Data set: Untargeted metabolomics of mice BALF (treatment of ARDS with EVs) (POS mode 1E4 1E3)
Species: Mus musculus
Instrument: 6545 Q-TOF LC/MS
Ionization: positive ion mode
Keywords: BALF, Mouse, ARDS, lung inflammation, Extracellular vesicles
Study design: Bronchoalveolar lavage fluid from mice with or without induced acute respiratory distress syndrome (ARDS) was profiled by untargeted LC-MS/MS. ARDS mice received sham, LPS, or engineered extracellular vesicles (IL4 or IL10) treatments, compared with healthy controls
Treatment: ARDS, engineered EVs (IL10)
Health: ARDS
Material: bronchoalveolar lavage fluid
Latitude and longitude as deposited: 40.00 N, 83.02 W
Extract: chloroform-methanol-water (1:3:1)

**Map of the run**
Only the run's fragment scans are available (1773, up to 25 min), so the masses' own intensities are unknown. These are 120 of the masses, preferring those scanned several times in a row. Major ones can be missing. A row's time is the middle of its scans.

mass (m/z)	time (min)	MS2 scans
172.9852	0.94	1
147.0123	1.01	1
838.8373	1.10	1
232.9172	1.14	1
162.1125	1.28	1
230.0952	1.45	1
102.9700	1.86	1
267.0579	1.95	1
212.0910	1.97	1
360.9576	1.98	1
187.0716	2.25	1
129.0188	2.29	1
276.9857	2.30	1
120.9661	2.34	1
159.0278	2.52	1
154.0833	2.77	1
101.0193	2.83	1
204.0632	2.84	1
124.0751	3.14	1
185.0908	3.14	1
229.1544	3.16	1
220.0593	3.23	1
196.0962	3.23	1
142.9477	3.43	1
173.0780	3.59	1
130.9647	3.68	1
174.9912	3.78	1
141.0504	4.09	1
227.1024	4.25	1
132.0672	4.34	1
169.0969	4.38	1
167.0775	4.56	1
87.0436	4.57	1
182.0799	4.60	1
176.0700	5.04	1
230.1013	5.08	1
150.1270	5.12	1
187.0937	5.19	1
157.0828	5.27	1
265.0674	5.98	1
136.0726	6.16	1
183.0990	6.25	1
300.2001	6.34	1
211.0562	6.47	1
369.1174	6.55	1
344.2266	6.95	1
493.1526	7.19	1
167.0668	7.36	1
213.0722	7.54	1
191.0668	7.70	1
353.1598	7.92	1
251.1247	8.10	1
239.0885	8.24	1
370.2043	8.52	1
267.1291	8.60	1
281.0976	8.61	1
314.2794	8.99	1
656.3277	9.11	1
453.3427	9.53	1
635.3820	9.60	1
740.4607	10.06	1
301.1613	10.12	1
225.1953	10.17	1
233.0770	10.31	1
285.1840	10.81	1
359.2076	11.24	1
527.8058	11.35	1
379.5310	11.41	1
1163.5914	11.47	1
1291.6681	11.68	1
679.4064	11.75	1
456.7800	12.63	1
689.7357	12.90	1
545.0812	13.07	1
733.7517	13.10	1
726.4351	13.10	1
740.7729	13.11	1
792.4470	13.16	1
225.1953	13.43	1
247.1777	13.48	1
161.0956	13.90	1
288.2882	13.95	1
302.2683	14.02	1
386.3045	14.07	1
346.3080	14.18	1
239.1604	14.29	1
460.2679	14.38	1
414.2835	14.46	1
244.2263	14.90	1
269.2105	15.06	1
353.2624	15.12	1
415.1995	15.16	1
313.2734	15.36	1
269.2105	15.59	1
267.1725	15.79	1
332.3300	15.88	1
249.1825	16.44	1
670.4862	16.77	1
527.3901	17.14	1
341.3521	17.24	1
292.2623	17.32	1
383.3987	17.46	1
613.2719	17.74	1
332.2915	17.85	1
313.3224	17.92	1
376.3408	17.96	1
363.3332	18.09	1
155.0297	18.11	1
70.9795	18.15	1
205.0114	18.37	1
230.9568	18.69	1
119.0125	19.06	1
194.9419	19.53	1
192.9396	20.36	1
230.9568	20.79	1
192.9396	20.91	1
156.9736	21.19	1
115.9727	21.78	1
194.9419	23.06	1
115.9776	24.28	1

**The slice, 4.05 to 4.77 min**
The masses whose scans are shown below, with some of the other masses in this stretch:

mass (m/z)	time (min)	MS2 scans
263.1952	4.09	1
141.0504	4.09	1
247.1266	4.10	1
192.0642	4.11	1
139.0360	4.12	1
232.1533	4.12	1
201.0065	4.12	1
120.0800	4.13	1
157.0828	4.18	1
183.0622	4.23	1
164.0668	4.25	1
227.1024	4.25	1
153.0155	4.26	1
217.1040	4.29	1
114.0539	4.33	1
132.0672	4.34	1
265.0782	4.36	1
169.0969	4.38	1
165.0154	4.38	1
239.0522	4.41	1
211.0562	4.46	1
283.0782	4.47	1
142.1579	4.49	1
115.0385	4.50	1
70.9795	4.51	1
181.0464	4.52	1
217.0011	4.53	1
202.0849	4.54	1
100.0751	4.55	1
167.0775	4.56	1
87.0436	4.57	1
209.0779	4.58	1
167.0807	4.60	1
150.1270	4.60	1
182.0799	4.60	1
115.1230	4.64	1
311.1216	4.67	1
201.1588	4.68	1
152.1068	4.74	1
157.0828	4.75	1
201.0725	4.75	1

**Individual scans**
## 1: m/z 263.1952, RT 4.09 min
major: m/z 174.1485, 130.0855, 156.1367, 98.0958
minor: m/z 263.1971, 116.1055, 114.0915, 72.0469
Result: Ion C12H27N2O4+, likely [M+H]+ of C12H26N2O4; structure open. Estimated probability 0.96.
Peak assignments: 98.0958: C6H12N+ (loss of C6H15NO4); 114.0915: C6H12NO+ (loss of C6H15NO3); 116.1055: C6H14NO+ (loss of C6H13NO3); 130.0855: C6H12NO2+ (loss of C6H15NO2); 156.1367: C9H18NO+ (loss of C3H9NO3); 174.1485: C9H20NO2+ (loss of C3H7NO2); 263.1971: precursor

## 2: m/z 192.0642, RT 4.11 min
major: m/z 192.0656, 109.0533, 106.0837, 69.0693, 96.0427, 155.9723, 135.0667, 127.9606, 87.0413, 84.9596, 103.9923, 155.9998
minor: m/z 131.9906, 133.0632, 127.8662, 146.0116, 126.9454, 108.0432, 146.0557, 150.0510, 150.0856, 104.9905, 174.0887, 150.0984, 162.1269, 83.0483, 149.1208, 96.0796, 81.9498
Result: Tentative composition C10H10NO3+.

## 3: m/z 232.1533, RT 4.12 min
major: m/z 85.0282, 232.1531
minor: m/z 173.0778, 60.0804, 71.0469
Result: CAR 4:0, C11H22NO4, [M]+ (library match).
Peak assignments: 60.0804: C3H10N+ (loss of C8H12O4); 85.0282: C4H5O2+ (loss of C7H17NO2); 232.1531: precursor

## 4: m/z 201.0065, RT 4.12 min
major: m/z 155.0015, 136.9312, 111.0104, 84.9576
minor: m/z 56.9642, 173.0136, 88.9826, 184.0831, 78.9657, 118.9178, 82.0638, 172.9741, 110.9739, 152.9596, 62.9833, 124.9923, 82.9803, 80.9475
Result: Likely calcium adduct ion: CaC3H12NO4Cl+. Estimated probability 0.57.

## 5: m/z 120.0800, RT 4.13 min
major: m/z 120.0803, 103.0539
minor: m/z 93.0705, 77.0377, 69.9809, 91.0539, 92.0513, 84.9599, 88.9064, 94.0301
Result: Ion formula C8H10N+; adduct and structure open. Estimated probability 1.00.
Peak assignments: 77.0377: C6H5+ (loss of C2H5N); 91.0539: C7H7+ (loss of CH3N); 93.0705: C7H9+ (loss of HCN); 103.0539: C8H7+ (loss of NH3); 120.0803: precursor

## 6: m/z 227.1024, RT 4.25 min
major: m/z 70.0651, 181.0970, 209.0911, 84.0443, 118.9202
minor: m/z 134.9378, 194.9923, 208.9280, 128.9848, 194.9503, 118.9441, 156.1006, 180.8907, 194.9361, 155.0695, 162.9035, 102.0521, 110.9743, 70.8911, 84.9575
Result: Ion C10H15N2O4+, likely [M+H]+ of C10H14N2O4; structure open. Estimated probability 0.84. Likely class: Carboxylic acids and derivatives.
Peak assignments: 70.0651: C4H8N+ (loss of C6H7NO4); 84.0443: C4H6NO+ (loss of C6H9NO3); 155.0695: C8H11O3+ (loss of C2H4N2O); 156.1006: C8H14NO2+ (loss of C2HNO2); 181.0970: C9H13N2O2+ (loss of CH2O2); 209.0911: C10H13N2O3+ (loss of H2O)

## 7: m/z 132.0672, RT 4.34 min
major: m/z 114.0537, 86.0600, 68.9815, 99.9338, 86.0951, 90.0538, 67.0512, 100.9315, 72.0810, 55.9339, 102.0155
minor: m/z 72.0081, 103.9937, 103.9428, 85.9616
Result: No annotation.

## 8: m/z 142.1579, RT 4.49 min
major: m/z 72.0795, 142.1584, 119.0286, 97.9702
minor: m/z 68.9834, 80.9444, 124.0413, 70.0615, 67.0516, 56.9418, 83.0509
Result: Tentative composition C9H20N+.

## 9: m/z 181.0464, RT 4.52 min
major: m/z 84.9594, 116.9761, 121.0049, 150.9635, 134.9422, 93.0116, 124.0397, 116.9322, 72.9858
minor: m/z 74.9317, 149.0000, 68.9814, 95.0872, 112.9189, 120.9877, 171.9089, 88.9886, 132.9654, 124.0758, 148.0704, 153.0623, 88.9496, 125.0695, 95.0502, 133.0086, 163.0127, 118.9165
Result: Unknown.

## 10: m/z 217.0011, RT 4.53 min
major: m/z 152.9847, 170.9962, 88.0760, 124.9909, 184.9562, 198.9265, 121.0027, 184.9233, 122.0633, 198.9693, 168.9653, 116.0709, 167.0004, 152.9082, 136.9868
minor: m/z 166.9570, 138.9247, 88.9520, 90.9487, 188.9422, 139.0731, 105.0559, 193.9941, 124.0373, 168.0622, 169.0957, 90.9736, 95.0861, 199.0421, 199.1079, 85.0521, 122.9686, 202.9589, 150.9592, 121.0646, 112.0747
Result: Mass differences fit CH2O2 to 170.9962, CH2O2 + H2O to 152.9847.

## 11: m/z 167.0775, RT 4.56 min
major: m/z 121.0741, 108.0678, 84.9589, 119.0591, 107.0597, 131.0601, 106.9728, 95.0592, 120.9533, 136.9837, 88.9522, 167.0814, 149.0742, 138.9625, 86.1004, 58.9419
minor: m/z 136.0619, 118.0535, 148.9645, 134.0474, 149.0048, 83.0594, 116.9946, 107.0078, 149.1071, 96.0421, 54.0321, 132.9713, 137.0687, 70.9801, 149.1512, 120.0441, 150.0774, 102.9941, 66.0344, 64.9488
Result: Unassigned.

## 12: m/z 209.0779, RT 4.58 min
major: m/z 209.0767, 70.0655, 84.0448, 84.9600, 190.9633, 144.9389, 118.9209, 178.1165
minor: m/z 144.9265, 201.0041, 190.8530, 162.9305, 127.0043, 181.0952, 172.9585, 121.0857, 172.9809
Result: Unknown.

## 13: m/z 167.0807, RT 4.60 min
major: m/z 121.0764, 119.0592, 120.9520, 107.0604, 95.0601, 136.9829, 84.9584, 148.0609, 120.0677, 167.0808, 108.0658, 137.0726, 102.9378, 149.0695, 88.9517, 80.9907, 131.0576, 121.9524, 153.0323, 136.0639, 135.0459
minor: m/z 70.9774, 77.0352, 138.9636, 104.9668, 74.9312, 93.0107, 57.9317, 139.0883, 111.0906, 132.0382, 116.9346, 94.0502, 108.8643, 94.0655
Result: Ion C8H11N2O2+, likely [M+H]+ of C8H10N2O2; structure open.

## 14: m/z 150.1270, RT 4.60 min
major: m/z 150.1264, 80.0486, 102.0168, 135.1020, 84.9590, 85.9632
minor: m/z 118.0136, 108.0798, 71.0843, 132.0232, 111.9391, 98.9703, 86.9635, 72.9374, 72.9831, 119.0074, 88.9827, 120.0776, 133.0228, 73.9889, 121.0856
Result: Ion formula C10H16N+; adduct and structure open.

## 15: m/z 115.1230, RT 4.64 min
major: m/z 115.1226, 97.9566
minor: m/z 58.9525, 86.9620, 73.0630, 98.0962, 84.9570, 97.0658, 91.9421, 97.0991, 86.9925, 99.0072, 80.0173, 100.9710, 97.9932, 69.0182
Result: Ion C6H15N2+, likely [M+H]+ of C6H14N2; structure open.

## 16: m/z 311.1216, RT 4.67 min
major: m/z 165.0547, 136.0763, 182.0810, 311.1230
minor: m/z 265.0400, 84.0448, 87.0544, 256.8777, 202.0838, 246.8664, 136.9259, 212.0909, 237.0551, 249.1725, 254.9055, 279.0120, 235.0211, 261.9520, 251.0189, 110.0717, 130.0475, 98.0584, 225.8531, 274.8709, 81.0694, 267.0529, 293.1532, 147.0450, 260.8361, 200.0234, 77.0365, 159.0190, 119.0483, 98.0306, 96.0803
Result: C14H18N2O6, [M+H]+: Glutamyltyrosine or an isomer (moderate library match). NC(CCC(O)=NC(Cc1ccc(O)cc1)C(=O)O)C(=O)O.
Peak assignments: 84.0448: C4H6NO+; 119.0483: C8H7O+ (loss of C6H12N2O5); 136.0763: C8H10NO+ (loss of C6H9NO5); 147.0450: C9H7O2+ (loss of C5H12N2O4); 165.0547: C9H9O3+ (loss of C5H10N2O3); 182.0810: C9H12NO3+ (loss of C5H7NO3); 311.1230: precursor

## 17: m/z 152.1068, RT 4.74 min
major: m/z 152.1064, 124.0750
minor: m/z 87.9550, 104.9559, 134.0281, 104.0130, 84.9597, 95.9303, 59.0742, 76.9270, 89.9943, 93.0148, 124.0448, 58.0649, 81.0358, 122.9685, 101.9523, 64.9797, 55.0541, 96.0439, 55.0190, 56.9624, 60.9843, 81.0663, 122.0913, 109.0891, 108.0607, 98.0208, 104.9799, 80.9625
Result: Ion C9H14NO+, likely [M+H]+ of C9H13NO; structure open.

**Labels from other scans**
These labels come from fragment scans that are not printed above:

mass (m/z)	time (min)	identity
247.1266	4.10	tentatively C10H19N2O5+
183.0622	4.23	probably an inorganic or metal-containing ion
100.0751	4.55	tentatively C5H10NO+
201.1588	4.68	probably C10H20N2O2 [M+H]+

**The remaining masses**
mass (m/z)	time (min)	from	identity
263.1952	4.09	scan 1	probably C12H26N2O4 [M+H]+
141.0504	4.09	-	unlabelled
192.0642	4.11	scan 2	tentatively C10H10NO3+
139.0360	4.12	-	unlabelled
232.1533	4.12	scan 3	putatively CAR 4:0, C11H22NO4 [M]+
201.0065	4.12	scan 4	probably a calcium adduct ion
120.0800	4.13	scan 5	C8H10N+
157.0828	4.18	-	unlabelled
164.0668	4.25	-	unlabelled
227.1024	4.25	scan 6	probably C10H14N2O4 [M+H]+
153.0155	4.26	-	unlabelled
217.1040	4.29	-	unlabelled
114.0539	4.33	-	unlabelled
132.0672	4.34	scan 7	unlabelled
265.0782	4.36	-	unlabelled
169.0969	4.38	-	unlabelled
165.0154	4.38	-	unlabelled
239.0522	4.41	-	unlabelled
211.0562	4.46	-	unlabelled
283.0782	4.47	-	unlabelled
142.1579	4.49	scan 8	tentatively C9H20N+
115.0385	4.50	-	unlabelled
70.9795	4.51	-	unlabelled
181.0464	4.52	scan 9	unlabelled
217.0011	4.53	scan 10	unlabelled
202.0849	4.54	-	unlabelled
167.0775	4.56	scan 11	unlabelled
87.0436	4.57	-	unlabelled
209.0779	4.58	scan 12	unlabelled
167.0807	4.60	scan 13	probably C8H10N2O2 [M+H]+
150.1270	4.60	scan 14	probably C10H16N+
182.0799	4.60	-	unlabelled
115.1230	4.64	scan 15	probably C6H14N2 [M+H]+
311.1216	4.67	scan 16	tentatively Glutamyltyrosine or an isomer, C14H18N2O6 [M+H]+
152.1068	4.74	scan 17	probably C9H13NO [M+H]+
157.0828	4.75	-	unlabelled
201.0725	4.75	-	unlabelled